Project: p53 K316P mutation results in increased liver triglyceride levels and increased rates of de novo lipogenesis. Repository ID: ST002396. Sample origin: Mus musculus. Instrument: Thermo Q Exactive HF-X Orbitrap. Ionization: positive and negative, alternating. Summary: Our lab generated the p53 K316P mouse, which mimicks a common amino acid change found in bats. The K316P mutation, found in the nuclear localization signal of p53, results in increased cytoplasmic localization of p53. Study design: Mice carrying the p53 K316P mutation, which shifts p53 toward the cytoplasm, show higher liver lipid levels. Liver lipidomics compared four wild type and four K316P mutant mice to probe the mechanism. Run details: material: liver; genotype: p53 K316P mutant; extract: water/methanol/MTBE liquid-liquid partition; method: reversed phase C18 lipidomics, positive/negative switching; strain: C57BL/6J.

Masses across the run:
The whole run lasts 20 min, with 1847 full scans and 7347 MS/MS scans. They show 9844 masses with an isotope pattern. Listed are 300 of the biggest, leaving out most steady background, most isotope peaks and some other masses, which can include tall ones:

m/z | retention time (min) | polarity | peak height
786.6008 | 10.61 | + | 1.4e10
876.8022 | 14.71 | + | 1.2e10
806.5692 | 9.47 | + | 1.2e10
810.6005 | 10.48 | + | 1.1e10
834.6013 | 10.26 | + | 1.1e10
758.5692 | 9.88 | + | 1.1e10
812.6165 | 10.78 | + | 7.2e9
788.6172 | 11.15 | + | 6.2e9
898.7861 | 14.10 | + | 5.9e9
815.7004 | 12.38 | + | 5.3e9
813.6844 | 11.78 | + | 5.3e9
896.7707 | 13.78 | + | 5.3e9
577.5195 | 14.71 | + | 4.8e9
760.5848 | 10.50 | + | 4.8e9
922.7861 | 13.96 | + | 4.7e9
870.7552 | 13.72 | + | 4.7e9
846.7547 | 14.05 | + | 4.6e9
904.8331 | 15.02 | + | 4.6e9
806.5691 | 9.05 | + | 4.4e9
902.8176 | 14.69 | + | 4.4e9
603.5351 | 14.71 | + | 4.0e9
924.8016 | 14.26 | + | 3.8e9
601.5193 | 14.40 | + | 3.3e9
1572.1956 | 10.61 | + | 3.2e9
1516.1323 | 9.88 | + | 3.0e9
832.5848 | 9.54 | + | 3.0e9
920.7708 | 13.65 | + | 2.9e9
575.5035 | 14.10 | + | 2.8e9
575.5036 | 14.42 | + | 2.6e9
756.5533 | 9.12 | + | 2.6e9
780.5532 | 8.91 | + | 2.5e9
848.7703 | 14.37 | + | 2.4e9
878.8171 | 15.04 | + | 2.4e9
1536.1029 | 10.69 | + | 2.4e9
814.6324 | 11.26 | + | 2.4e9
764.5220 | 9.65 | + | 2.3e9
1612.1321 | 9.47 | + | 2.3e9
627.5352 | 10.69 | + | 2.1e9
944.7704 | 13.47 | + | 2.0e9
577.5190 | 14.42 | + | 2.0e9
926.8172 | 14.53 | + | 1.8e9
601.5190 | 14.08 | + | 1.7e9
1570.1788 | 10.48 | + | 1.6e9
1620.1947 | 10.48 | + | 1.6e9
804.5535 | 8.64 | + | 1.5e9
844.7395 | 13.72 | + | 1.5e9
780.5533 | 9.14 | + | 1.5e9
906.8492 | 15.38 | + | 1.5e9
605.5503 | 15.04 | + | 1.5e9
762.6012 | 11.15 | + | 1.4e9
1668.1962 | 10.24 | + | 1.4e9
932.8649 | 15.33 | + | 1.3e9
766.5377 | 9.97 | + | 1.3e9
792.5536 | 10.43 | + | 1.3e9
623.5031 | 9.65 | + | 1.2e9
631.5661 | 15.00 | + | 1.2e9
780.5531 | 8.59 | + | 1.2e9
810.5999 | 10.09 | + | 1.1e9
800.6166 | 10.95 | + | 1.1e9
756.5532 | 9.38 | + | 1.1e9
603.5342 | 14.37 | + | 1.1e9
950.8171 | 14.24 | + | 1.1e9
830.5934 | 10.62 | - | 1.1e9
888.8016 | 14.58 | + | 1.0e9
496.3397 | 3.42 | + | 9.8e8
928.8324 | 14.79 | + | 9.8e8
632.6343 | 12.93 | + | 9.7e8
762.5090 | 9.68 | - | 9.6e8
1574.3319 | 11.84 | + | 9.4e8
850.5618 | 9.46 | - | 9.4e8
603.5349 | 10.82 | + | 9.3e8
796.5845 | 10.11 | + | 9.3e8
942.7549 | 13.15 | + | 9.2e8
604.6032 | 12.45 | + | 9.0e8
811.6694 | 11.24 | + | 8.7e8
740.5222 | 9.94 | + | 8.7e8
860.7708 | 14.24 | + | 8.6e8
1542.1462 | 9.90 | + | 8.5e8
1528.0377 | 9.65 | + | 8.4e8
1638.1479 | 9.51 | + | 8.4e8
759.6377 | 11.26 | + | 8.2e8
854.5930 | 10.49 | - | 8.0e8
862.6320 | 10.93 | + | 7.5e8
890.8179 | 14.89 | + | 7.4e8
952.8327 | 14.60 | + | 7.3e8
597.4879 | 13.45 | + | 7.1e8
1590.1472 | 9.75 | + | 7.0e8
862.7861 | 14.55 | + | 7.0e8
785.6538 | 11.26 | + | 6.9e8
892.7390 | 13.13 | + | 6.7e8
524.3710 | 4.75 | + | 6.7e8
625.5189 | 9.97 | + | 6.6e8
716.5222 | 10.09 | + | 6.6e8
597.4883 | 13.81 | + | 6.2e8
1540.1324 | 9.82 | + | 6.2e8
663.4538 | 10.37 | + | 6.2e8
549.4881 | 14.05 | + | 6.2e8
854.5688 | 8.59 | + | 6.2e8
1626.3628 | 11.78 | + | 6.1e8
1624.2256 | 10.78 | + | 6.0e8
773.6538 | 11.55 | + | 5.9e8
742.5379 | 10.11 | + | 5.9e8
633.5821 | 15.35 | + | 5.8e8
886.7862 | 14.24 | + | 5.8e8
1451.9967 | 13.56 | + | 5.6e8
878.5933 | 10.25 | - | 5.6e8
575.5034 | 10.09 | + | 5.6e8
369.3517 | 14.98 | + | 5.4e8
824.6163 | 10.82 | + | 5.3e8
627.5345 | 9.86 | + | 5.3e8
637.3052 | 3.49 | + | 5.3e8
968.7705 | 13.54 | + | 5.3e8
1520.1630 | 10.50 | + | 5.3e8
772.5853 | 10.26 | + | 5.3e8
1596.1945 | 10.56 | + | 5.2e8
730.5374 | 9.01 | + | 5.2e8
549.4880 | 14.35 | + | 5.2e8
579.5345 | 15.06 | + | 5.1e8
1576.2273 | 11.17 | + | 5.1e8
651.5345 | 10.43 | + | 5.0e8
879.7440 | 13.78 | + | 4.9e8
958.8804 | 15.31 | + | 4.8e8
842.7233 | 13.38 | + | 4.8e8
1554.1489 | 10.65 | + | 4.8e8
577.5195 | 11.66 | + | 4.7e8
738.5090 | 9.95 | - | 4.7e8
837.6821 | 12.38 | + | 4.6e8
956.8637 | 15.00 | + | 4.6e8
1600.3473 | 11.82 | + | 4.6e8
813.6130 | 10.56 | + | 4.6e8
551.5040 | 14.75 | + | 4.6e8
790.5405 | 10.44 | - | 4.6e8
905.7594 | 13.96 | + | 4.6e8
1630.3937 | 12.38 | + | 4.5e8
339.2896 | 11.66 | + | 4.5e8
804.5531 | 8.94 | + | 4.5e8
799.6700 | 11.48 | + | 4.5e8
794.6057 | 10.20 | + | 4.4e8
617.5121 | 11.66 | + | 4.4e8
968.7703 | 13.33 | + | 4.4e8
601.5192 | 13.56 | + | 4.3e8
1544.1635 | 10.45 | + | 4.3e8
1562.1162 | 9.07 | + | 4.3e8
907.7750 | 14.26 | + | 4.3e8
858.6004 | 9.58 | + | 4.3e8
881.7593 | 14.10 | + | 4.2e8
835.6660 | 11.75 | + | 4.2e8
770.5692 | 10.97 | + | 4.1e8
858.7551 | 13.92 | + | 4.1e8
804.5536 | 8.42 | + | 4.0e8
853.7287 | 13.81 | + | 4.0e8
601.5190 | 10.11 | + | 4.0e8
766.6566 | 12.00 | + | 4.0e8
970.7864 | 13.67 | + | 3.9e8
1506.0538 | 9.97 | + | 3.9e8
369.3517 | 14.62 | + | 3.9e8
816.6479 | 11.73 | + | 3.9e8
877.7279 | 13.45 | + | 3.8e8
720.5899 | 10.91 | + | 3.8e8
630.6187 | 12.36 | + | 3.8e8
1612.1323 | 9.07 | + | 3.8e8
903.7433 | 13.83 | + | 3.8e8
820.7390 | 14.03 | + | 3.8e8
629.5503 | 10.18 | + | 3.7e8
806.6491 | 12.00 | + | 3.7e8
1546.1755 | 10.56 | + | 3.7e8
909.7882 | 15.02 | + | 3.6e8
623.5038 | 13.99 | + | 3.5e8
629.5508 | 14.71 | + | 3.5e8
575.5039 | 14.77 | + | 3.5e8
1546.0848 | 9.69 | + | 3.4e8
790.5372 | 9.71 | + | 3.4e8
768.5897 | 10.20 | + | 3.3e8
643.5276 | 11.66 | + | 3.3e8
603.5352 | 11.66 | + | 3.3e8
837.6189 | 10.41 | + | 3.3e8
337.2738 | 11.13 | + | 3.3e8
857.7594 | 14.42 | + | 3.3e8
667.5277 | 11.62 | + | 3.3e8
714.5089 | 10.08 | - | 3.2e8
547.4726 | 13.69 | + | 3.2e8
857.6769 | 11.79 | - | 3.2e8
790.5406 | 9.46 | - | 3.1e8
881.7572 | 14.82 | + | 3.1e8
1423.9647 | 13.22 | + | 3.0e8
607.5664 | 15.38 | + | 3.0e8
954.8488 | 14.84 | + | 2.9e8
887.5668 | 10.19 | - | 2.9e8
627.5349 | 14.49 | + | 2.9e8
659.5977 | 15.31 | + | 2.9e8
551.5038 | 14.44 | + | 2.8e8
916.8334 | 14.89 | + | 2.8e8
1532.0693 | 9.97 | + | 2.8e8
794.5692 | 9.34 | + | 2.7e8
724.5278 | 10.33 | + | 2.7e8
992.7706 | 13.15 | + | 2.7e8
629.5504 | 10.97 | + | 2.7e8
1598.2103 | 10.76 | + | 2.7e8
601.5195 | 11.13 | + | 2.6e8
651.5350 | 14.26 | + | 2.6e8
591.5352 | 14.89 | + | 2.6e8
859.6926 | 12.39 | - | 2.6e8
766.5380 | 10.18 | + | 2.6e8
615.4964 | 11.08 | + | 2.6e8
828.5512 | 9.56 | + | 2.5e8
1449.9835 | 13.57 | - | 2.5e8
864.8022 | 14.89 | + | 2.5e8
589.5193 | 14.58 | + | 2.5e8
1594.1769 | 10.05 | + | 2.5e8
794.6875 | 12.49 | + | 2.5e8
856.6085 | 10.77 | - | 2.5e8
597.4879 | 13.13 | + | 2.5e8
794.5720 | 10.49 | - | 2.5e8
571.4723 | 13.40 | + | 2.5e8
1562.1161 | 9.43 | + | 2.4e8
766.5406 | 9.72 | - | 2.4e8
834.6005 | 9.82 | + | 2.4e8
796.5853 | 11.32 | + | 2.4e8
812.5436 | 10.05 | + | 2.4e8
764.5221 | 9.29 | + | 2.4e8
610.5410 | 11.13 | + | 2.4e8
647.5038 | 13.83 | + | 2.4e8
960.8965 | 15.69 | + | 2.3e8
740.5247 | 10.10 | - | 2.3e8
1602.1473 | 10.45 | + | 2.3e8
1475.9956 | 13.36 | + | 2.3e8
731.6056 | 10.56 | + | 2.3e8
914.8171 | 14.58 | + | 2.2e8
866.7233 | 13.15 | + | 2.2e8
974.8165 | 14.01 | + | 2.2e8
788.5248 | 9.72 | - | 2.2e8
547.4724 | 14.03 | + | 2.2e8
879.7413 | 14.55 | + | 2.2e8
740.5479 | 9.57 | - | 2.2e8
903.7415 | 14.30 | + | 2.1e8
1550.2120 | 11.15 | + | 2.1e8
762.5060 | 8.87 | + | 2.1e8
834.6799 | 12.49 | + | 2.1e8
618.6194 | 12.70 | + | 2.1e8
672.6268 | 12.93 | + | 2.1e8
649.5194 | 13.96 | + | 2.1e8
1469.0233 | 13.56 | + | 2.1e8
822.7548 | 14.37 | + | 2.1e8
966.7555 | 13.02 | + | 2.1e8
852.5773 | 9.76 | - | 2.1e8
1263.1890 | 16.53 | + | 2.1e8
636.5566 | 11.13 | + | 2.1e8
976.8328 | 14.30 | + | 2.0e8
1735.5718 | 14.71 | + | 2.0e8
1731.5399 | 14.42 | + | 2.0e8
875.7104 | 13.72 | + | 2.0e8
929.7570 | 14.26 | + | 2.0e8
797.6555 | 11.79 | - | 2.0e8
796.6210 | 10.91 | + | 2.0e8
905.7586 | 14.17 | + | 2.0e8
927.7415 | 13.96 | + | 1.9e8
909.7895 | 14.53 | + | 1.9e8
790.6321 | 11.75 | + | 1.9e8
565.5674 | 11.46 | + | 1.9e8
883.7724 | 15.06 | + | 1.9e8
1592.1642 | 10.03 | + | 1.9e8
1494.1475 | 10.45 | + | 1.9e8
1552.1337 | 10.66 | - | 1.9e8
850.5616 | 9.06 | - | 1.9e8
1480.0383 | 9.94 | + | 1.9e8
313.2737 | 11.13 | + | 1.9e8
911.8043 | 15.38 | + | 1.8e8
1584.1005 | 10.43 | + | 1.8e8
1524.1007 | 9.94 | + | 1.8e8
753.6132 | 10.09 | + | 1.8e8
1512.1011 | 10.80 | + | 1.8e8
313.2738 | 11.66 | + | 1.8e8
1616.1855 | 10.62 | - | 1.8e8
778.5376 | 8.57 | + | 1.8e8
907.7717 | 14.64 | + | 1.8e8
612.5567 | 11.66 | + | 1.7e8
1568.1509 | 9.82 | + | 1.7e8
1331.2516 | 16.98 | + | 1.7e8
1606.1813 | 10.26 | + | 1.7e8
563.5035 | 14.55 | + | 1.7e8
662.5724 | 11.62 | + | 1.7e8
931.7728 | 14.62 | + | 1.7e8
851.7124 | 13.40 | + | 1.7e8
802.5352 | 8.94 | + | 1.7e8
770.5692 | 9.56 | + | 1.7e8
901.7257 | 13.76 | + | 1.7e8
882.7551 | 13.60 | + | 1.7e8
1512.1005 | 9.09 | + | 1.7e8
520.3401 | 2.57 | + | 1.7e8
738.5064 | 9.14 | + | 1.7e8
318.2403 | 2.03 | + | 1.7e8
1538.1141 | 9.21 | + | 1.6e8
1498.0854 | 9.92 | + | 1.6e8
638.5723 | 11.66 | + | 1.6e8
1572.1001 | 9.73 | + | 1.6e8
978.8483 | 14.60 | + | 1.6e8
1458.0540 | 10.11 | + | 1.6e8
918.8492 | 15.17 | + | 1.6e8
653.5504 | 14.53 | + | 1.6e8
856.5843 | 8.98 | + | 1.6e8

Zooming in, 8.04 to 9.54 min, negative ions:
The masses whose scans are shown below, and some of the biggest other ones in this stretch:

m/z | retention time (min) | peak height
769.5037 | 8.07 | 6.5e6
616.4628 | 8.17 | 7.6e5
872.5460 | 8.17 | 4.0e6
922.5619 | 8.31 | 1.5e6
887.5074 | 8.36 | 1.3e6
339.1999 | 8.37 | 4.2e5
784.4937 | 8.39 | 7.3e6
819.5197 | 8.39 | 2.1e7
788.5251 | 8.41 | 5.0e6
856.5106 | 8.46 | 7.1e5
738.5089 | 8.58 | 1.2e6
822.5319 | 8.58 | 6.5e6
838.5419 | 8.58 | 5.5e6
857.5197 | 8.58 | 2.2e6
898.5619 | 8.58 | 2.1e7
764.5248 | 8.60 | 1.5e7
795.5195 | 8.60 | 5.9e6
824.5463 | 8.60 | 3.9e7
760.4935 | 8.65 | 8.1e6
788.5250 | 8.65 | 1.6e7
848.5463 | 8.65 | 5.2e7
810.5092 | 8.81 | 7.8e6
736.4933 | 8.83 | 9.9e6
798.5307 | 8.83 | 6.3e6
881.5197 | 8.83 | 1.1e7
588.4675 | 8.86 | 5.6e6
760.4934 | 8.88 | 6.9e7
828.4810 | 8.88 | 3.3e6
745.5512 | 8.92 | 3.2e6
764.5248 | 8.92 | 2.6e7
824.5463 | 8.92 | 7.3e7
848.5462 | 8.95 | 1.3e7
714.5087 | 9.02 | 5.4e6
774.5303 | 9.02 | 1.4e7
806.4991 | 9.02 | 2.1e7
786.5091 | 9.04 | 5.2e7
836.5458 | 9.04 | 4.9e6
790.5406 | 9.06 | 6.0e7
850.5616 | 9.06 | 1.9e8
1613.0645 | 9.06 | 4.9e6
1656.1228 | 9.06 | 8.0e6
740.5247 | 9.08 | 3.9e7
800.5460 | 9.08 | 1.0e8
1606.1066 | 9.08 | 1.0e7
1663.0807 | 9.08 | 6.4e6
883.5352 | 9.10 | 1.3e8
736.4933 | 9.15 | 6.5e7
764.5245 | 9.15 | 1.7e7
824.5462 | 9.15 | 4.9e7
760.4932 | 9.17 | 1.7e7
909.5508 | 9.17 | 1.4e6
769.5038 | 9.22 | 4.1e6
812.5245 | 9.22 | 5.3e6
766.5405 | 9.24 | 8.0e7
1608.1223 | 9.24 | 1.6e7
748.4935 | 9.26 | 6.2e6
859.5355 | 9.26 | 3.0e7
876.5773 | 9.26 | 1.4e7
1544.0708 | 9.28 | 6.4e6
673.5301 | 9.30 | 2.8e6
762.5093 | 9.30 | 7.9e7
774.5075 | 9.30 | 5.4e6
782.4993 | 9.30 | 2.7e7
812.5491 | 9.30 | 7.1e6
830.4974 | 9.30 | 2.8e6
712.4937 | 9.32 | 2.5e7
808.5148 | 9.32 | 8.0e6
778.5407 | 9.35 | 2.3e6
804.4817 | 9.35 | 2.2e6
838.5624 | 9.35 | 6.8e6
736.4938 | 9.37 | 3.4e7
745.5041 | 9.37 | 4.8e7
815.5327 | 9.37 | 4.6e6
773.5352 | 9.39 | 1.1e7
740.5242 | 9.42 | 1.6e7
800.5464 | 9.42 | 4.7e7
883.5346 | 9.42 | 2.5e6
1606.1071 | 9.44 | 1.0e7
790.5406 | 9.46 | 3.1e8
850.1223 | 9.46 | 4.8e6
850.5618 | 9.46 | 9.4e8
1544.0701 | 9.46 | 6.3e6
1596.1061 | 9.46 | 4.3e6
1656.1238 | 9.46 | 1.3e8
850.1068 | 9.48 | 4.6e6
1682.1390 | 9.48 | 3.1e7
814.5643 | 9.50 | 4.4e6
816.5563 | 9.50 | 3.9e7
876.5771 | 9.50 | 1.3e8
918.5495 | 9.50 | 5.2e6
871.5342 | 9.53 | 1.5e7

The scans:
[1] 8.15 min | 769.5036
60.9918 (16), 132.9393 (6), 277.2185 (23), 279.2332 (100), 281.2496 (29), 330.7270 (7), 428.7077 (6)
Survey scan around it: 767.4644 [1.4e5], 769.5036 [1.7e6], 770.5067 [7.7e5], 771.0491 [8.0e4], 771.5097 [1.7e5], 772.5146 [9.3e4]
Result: Ion C42H74O10P-, likely [M-H]- of C42H75O10P; structure open. Likely class: Glycerophospholipids.
Peak assignments: 281.2496 C18H33O2- | 279.2332 C18H31O2- | 277.2185 C18H29O2-

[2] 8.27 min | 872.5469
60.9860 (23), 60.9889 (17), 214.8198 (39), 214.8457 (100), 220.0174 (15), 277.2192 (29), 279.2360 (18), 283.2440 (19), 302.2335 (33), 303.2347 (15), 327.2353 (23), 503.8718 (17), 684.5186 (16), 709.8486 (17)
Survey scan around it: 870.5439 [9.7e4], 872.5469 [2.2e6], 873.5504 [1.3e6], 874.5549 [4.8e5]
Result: Best ion formula, uncertain: C49H79NO10P-. Much of the strong signal is not assigned to this ion.

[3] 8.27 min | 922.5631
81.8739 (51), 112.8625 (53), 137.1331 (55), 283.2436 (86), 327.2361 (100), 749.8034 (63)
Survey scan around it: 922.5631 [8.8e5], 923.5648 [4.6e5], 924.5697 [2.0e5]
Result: Best ion formula, uncertain: C53H81NO10P-. This scan alone may not settle the call.

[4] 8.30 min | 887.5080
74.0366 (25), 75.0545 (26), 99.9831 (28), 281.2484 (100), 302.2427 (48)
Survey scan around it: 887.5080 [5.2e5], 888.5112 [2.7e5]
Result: Ion formula C47H77NaO12P-; adduct and structure open. Another ion of the same compound would help confirm this.

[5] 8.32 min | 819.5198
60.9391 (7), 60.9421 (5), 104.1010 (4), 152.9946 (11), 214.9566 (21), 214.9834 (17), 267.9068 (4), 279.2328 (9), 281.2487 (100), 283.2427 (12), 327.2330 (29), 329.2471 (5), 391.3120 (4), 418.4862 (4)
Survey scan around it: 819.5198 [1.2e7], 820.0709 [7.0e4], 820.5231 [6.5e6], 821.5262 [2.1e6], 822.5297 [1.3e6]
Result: Ion C46H76O10P-, likely [M-H]- of C46H77O10P; structure open. Likely class: Glycerophospholipids. This scan alone may not settle the call.
Peak assignments: 281.2487 C18H33O2-

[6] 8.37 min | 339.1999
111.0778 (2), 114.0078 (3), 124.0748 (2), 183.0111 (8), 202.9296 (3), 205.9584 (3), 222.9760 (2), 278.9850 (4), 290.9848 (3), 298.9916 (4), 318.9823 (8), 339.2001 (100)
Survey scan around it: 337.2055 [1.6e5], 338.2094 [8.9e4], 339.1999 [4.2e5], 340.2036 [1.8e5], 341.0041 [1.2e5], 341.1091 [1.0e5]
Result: Ion C19H31O3S-, likely [M-H]- of C19H32O3S; structure open.

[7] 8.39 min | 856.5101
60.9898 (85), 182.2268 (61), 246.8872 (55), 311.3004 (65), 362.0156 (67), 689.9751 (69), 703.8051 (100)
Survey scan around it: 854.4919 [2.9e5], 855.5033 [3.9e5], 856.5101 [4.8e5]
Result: Best ion formula, uncertain: C45H76O13P-. What was isolated is the M+1 isotope of that ion.

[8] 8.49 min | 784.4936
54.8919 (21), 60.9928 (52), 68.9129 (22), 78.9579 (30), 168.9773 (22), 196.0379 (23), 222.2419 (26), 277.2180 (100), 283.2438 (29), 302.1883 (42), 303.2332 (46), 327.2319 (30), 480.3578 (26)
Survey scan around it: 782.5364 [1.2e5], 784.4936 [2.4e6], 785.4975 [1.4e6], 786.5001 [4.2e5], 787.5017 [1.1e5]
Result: Lipid: PE 18:3_22:6 (C45H72NO8P, [M-H]-).
Peak assignments: 327.2319 C15H36O5P- | 303.2332 C20H31O2- | 283.2438 C21H31- | 277.2180 C18H29O2- | 196.0379 C5H11NO5P- | 60.9928 CHO3-

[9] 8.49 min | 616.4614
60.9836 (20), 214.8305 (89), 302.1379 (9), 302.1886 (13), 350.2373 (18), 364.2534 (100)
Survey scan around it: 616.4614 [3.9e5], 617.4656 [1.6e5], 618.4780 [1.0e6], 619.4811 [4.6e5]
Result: Best ion formula, uncertain: C34H66NO6S-. Likely class: Fatty Acyls.
Peak assignments: 364.2534 C18H38NO4S- | 350.2373 C17H36NO4S- | 302.1886 C19H26O3-•
Candidates for C34H67NO6S [M-H]-, with the chance of each: Flavocristamide A, CC(C)CCCCCCCCCC=CC(O)C(CS(=O)(=O)O)NC(=O)CC(O)CCCCCCCCCCCC(C)C, p=10% | CCCCCCCCC=CCCCCC(O)C(=O)NC(CS(=O)(=O)O)C(O)CCCCCCCCCCCCCCC, p=5% | not listed, p=85%

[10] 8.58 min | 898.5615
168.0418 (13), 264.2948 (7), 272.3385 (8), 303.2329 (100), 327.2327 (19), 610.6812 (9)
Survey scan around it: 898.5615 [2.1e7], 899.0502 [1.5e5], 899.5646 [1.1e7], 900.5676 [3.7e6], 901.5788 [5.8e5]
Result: Ion C51H81NO10P-, likely [M+HCOO]- of C50H80NO8P; structure open. Likely class: Glycerophospholipids.
Peak assignments: 327.2327 C15H36O5P- | 303.2329 C20H31O2-

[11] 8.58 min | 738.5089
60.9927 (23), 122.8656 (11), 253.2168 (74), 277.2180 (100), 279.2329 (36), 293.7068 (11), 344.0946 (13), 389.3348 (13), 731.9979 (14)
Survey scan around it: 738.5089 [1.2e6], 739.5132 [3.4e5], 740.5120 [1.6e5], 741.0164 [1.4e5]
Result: Ion C41H73NO8P-, likely [M-H]- of C41H74NO8P; structure open. Likely class: Glycerophospholipids.
Peak assignments: 279.2329 C18H31O2- | 277.2180 C18H29O2- | 60.9927 CHO3-
Candidates for C41H74NO8P [M-H]-, with the chance of each: CCC=CCC=CCC=CCCCCCCCC(=O)OC(COC(=O)CCCCCCCC=CCCCCCC)COP(=O)(O)OCCN(C)C, p=23% | CCC=CCC=CCC=CCCCCCCCC(=O)OCC(COP(=O)(O)OCCN(C)C)OC(=O)CCCCCCCC=CCCCCCC, p=16% | not listed, p=61%

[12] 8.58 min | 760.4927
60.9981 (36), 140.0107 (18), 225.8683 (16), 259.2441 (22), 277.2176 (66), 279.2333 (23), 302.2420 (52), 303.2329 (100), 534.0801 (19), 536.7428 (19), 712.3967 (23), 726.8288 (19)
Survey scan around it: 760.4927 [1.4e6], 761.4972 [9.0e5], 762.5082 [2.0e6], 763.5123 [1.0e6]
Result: Elutes with scan 11, and the two masses fit one molecule, C41H74NO8P, as [M-H]- there and [M+Na-2H]- here. Going by this scan only: Ion C43H71NO8P-, likely [M-H]- of C43H72NO8P; structure open. Likely class: Glycerophospholipids.
Peak assignments: 303.2329 C20H31O2- | 279.2333 C18H31O2- | 277.2176 C18H29O2- | 259.2441 C19H31-

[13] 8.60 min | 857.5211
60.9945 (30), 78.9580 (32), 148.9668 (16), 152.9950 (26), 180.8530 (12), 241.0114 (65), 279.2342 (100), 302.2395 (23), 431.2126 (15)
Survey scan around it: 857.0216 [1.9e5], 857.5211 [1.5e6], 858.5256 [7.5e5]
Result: Lipid: PI 18:2_18:2 (C45H79O13P, [M-H]-).
Peak assignments: 279.2342 C18H31O2-

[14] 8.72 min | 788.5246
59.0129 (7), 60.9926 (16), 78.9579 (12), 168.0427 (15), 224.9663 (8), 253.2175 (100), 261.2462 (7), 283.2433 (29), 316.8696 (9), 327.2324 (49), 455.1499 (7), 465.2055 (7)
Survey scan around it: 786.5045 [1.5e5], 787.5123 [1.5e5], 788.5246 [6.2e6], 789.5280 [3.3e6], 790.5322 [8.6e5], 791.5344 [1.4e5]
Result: Ion C45H75NO8P-, likely [M-H]- of C45H76NO8P; structure open. Likely class: Glycerophospholipids.
Peak assignments: 465.2055 C24H34O7P- | 327.2324 C15H36O5P- | 283.2433 C21H31- | 253.2175 C16H29O2- | 168.0427 C8H8O4-• | 60.9926 CHO3-
Candidates for C45H76NO8P [M-H]-, with the chance of each: CCC=CCC=CCC=CCC=CCC=CCC=CCCC(=O)OC(COC(=O)CCCCCCCC=CCCCCCC)COP(=O)(O)OCCN(C)C, p=25% | CCC=CCC=CCC=CCC=CCC=CCC=CCCC(=O)OCC(COP(=O)(O)OCCN(C)C)OC(=O)CCCCCCCC=CCCCCCC, p=20% | not listed, p=55%

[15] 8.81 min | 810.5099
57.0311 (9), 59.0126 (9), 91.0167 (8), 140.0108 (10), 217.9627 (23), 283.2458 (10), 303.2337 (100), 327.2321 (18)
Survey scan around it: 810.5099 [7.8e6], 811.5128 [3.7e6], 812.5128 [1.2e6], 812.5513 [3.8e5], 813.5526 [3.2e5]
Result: Ion C47H73NO8P-, likely [M-H]- of C47H74NO8P; structure open. Likely class: Glycerophospholipids.
Peak assignments: 327.2321 C15H36O5P- | 303.2337 C20H31O2-

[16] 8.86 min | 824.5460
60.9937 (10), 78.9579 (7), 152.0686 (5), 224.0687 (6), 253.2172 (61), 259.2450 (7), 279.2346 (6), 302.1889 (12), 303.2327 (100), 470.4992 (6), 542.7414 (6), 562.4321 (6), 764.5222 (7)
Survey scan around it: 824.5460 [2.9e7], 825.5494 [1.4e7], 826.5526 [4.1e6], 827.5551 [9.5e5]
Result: Level 3: PC 16:1_20:4 | C44H78NO8P | [M+HCOO]-.
Peak assignments: 302.1889 C15H29NO3P- | 279.2346 C18H31O2- | 259.2450 C19H31- | 253.2172 C16H29O2- | 60.9937 CHO3-

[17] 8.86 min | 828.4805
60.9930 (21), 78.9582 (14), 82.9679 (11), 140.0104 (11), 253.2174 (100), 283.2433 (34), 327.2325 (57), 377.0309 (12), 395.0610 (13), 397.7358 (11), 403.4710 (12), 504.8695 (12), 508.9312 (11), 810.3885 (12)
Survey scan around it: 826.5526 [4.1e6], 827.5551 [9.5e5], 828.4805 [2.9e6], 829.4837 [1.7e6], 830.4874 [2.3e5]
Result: [M-H+HCOONa]- of PE 38:7, C43H72NO8P. Another ion of the same compound would help confirm this.
Peak assignments: 283.2433 C21H31- | 253.2174 C16H29O2- | 60.9930 CHO3-

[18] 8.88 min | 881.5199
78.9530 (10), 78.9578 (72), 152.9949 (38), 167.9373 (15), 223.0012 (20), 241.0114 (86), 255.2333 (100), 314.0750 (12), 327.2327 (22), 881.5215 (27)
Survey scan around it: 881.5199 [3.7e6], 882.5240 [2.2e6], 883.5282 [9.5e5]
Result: Lipid: PI 16:0_22:6 (C47H79O13P, [M-H]-).
Peak assignments: 881.5215 C47H78O13P- precursor | 327.2327 C15H36O5P- | 255.2333 C16H31O2- | 223.0012 C6H8O7P-

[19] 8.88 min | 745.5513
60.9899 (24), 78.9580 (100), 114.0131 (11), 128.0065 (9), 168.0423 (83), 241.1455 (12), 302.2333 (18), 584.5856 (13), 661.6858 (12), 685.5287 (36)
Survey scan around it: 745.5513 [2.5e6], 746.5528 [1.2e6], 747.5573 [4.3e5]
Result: [M+HCOO]- of SM 34:2;O2, C39H77N2O6P (rule-based lipid annotation).
Peak assignments: 685.5287 C38H74N2O6P- (C2H4O2 lost) | 241.1455 C13H21O4-

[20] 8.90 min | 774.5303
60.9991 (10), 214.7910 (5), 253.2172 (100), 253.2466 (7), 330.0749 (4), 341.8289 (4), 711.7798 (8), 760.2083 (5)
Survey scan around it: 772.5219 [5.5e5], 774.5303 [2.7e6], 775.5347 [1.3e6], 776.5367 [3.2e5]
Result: Probably PC 32:2, C40H76NO8P, as [M+HCOO]-.
Peak assignments: 330.0749 C13H17NO7P- | 253.2172 C16H29O2-

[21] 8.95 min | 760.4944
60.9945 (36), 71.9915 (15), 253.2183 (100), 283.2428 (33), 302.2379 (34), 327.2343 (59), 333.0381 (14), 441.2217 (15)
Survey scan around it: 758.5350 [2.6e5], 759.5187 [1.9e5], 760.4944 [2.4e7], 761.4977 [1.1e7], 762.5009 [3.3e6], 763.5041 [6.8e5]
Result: Comes out with scan 17, and together they fit one molecule, C43H72NO8P, as [M-H+HCOONa]- there and [M-H]- here. The ion is then C43H71NO8P-.
Peak assignments: 441.2217 C26H34O4P- | 327.2343 C22H31O2- | 253.2183 C16H29O2-

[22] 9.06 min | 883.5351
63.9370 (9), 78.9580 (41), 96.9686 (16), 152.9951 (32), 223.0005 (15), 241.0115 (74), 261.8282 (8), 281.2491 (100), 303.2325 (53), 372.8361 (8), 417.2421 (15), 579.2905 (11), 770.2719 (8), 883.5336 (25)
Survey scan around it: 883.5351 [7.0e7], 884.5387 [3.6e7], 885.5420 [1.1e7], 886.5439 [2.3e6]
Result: Lipid: PI 18:1_20:4 (C47H81O13P, [M-H]-).
Peak assignments: 883.5336 C47H80O13P- precursor | 417.2421 C21H38O6P- | 281.2491 C18H33O2-

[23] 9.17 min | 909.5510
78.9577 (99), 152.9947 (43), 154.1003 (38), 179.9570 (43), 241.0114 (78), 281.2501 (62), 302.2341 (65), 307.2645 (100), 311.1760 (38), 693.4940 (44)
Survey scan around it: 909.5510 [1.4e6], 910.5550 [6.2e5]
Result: Ion formula C49H82O13P-; adduct and structure open. This scan alone may not settle the call.

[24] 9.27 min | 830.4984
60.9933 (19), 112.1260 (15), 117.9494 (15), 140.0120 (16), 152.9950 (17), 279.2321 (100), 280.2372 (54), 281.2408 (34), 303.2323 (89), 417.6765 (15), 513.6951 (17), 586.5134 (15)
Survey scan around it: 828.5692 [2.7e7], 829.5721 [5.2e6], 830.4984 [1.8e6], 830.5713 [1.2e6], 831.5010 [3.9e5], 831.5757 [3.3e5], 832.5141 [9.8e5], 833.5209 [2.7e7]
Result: Probably PE 38:6, C43H74NO8P, as [M-H+HCOONa]-. Another ion of the same compound would help confirm this.
Peak assignments: 303.2323 C18H32NaO2- | 279.2321 C16H32NaO2- | 60.9933 CHO3-

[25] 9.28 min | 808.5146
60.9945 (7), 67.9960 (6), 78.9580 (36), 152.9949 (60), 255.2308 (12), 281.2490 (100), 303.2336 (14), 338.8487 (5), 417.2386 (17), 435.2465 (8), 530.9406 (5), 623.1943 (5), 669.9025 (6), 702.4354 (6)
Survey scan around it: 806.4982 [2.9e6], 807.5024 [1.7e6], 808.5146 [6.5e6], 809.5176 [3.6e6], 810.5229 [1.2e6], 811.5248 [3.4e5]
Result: Comes out with scan 24, and together they fit one molecule, C43H74NO8P, as [M-H+HCOONa]- there and [M+HCOO]- here. The ion is then C44H75NO10P-.

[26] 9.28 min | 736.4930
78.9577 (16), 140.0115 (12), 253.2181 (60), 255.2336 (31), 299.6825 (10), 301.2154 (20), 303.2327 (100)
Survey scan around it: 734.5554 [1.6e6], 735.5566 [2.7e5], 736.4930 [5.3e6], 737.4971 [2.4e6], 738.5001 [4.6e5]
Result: Level 3: PE 16:1_20:4 | C41H72NO8P | [M-H]-.
Peak assignments: 255.2336 C16H31O2- | 253.2181 C16H29O2- | 140.0115 C2H7NO4P-

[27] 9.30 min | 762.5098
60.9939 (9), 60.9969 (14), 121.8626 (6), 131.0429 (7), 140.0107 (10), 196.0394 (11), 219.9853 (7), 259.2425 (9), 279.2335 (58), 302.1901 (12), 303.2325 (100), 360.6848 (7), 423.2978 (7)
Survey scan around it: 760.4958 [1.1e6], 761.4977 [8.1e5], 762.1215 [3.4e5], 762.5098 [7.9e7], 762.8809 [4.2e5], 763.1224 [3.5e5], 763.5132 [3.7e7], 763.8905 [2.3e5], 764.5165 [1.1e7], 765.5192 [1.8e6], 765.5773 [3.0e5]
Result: Comes out with scan 24, and together they fit one molecule, C43H74NO8P, as [M-H+HCOONa]- there and [M-H]- here. Lipid: PE 18:2_20:4 (C43H74NO8P, [M-H]-).
Peak assignments: 302.1901 C15H29NO3P- | 279.2335 C18H31O2- | 196.0394 C5H11NO5P- | 60.9939 CHO3-

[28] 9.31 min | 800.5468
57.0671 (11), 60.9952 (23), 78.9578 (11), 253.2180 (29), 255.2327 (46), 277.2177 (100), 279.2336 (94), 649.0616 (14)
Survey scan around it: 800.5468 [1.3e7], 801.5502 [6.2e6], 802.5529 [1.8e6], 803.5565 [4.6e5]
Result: Ion C43H79NO10P-, likely [M+HCOO]- of C42H78NO8P; structure open. Likely class: Glycerophospholipids.
Peak assignments: 279.2336 C18H31O2- | 277.2177 C18H29O2- | 253.2180 C16H29O2-

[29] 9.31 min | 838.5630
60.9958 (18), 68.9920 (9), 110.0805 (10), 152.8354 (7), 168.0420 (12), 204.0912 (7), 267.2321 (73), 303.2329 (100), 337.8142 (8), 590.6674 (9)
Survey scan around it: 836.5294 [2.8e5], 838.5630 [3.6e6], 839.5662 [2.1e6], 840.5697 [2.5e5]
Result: Ion formula C46H81NO10P-; adduct and structure open. This scan alone may not settle the call.

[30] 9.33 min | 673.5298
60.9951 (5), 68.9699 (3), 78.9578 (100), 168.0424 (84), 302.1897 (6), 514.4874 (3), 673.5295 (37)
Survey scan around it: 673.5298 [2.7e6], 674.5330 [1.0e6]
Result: Best ion formula, uncertain: C37H74N2O6P-.

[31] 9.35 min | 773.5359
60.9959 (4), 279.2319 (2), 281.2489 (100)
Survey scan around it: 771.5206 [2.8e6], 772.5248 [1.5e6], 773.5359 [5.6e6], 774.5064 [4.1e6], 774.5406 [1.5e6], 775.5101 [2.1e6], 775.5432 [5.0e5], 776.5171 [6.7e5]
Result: Best ion formula, uncertain: C42H78O10P-.
Peak assignments: 281.2489 C18H33O2-

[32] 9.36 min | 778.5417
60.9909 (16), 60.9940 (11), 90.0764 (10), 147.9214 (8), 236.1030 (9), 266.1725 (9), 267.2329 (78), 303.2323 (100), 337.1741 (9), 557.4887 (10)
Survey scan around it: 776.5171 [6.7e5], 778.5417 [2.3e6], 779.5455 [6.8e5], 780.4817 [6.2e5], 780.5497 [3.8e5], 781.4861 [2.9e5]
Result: Best ion formula, uncertain: C44H77NO8P-. Another ion of the same compound would help confirm this.

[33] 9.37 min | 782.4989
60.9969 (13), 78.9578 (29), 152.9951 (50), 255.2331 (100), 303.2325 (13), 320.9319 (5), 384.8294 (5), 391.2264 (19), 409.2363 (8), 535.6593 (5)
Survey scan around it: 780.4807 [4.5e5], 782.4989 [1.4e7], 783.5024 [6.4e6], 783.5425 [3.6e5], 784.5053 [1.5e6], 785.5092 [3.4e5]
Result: Best ion formula, uncertain: C42H73NO10P-. Likely class: Glycerophospholipids. Another ion of the same compound would help confirm this.
Peak assignments: 409.2363 C19H38O7P- | 391.2264 C19H36O6P- | 255.2331 C16H31O2-

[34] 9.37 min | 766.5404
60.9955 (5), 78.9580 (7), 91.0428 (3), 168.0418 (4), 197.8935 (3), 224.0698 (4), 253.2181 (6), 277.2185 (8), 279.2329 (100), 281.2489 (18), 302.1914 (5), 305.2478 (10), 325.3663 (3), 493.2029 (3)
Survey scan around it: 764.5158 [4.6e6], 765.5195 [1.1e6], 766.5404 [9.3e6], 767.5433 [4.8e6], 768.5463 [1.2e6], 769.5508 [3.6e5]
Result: Ion C43H77NO8P-, likely [M-H]- of C43H78NO8P; structure open. Likely class: Glycerophospholipids.
Peak assignments: 281.2489 C18H33O2- | 279.2329 C18H31O2- | 277.2185 C18H29O2- | 253.2181 C16H29O2- | 224.0698 C7H15NO5P-

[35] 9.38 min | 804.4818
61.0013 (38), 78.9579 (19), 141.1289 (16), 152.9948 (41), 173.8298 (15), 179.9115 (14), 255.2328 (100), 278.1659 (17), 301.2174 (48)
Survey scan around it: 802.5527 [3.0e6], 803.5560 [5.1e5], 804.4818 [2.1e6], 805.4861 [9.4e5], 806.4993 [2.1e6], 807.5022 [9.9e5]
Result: Appears at about the same time as scan 26, and together they fit one molecule, C41H72NO8P, as [M-H]- there and [M-H+HCOONa]- here. So this ion is probably C42H72NNaO10P-.

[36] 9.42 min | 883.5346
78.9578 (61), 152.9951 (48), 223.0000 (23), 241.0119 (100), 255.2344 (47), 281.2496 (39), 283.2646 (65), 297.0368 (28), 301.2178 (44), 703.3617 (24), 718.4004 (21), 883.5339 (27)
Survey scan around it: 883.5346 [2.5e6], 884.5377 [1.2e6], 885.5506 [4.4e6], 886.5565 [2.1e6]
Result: Fragments are those of a phosphatidylinositol. Mass fits PI 18:0_20:5, C47H81O13P, as [M-H]-.
Peak assignments: 883.5339 C47H80O13P- precursor | 301.2178 C20H29O2- | 283.2646 C18H35O2- | 281.2496 C18H33O2- | 255.2344 C16H31O2- | 241.0119 C6H10O8P-

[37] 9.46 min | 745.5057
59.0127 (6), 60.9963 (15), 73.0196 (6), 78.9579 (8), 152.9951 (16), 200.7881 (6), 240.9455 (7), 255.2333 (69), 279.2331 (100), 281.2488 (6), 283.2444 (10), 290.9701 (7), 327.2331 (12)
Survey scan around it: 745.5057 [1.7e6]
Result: [M-H]- of PG 16:0_18:2, C40H75O10P (rule-based lipid annotation).
Peak assignments: 283.2444 C21H31- | 281.2488 C18H33O2- | 279.2331 C18H31O2- | 255.2333 C16H31O2-

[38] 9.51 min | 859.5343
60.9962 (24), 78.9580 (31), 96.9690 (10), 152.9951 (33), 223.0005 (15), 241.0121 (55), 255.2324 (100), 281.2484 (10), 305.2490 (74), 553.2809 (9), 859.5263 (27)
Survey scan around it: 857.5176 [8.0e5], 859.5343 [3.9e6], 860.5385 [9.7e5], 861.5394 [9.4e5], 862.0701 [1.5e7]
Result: [M-H]- of PI 16:0_20:3, C45H81O13P (rule-based lipid annotation).
Peak assignments: 553.2809 C25H46O11P- | 305.2490 C20H33O2- | 241.0121 C6H10O8P- | 96.9690 H2O4P-

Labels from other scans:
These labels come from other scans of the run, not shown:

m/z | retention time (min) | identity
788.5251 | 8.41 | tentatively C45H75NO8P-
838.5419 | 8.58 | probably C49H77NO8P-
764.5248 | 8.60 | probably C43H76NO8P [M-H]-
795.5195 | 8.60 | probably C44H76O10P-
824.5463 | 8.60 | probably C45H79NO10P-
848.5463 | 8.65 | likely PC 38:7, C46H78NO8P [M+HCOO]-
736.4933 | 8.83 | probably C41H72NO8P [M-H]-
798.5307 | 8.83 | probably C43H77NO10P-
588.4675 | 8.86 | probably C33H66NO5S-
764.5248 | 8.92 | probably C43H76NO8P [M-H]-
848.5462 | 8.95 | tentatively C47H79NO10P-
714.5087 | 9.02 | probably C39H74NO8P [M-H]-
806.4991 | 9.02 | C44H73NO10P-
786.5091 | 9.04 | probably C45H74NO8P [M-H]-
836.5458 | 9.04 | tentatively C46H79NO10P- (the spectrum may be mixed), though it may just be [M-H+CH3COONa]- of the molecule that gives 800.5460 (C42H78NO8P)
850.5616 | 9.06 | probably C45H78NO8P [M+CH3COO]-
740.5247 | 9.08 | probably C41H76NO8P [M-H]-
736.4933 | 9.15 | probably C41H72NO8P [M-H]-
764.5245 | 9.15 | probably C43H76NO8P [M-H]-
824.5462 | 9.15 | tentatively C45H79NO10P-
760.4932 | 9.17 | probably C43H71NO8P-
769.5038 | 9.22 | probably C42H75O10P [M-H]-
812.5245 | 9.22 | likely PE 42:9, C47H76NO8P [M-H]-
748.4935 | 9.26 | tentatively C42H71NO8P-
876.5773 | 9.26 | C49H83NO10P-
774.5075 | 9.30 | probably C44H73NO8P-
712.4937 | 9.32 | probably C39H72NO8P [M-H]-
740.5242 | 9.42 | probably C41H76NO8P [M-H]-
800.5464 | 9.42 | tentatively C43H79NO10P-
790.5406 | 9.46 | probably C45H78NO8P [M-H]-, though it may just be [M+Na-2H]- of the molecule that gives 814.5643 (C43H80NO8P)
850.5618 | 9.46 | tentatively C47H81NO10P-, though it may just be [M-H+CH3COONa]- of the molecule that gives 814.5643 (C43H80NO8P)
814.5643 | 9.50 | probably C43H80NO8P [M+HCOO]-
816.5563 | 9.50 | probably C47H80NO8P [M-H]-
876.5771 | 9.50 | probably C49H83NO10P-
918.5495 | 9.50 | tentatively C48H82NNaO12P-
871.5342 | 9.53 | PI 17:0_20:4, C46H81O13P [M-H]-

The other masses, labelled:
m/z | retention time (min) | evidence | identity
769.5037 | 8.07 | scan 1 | probably C42H75O10P [M-H]-
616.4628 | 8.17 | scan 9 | tentatively C34H66NO6S-
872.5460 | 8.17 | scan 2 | tentatively C49H79NO10P- (the spectrum may be mixed)
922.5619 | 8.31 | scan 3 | tentatively C53H81NO10P-
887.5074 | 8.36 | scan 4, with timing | probably [M-H+HCOONa]- of the molecule that gives 819.5197 (C46H77O10P)
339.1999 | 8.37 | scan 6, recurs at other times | probably C19H32O3S [M-H]- (perhaps background, or a peak's tail)
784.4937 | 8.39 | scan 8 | PE 18:3_22:6, C45H72NO8P [M-H]-
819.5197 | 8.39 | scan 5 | probably C46H77O10P [M-H]-
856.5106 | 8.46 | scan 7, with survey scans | probably an isotope peak of 855.5039
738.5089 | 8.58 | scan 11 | probably C41H74NO8P [M-H]-
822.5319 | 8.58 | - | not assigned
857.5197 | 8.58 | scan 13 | PI 18:2_18:2, C45H79O13P [M-H]-
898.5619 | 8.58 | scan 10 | probably C50H80NO8P [M+HCOO]-
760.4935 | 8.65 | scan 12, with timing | probably C43H72NO8P [M-H]-, though it may just be [M+Na-2H]- of the molecule that gives 738.5089 (C41H74NO8P)
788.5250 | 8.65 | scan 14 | probably C45H76NO8P [M-H]-
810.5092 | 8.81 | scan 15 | probably C47H74NO8P [M-H]-
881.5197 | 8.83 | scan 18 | PI 16:0_22:6, C47H79O13P [M-H]-
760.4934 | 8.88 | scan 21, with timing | probably [M-H]- of the molecule that gives 828.4810 (likely PE 38:7)
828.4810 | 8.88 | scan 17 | likely PE 38:7, C43H72NO8P [M-H+HCOONa]-
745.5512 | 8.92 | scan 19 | SM 34:2;O2, C39H77N2O6P [M+HCOO]-
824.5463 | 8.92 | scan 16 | PC 16:1_20:4, C44H78NO8P [M+HCOO]-
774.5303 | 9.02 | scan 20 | likely PC 32:2, C40H76NO8P [M+HCOO]-
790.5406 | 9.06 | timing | probably [M-H]- of the molecule that gives 850.5616 (C45H78NO8P)
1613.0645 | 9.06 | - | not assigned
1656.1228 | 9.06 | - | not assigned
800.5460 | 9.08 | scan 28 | probably C42H78NO8P [M+HCOO]-
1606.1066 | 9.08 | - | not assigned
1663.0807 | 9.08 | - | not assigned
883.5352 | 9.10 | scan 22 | PI 18:1_20:4, C47H81O13P [M-H]-
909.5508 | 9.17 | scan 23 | probably C49H82O13P-
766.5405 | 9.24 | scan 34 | probably C43H78NO8P [M-H]-
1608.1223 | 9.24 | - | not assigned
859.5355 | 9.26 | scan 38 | PI 16:0_20:3, C45H81O13P [M-H]-
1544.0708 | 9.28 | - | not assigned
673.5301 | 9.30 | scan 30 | tentatively C37H74N2O6P-
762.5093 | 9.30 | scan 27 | PE 18:2_20:4, C43H74NO8P [M-H]-
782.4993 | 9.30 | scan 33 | tentatively C42H73NO10P-
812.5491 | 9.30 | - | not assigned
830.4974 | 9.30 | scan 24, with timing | probably [M-H+HCOONa]- of the molecule that gives 762.5093 (PE 18:2_20:4)
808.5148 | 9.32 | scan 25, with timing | probably [M+HCOO]- of the molecule that gives 762.5093 (PE 18:2_20:4)
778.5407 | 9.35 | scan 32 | tentatively C44H77NO8P-
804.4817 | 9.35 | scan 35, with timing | probably [M-H+HCOONa]- of the molecule that gives 736.4938 (PE 16:1_20:4)
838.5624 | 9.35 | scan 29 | probably C46H81NO10P-
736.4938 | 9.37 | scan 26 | PE 16:1_20:4, C41H72NO8P [M-H]-
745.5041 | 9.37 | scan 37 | PG 16:0_18:2 or its isomer BMP, C40H75O10P [M-H]-
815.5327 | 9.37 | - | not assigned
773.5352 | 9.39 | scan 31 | tentatively C42H78O10P-
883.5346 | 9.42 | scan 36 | PI 18:0_20:5, C47H81O13P [M-H]-
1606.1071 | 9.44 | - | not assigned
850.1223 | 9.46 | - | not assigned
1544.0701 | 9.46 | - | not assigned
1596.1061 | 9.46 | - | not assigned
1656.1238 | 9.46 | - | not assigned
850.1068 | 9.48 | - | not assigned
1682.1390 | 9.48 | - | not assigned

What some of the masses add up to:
- At 8.39 min, 2 masses probably come from one molecule, C46H77O10P: 819.5197 [M-H]- and 887.5074 [M-H+HCOONa]-.
- At 8.88 min, 2 masses probably come from one molecule, likely PE 38:7 (C43H72NO8P): 828.4810 [M-H+HCOONa]- and 760.4934 [M-H]-.
- At 9.06 min, 2 masses probably come from one molecule, C45H78NO8P: 850.5616 [M+CH3COO]- and 790.5406 [M-H]-.
- At 9.30 min, 3 masses probably come from one molecule, PE 18:2_20:4 (C43H74NO8P): 762.5093 [M-H]-, 808.5148 [M+HCOO]- and 830.4974 [M-H+HCOONa]-.
- At 9.37 min, 2 masses probably come from one molecule, PE 16:1_20:4 (C41H72NO8P): 736.4938 [M-H]- and 804.4817 [M-H+HCOONa]-.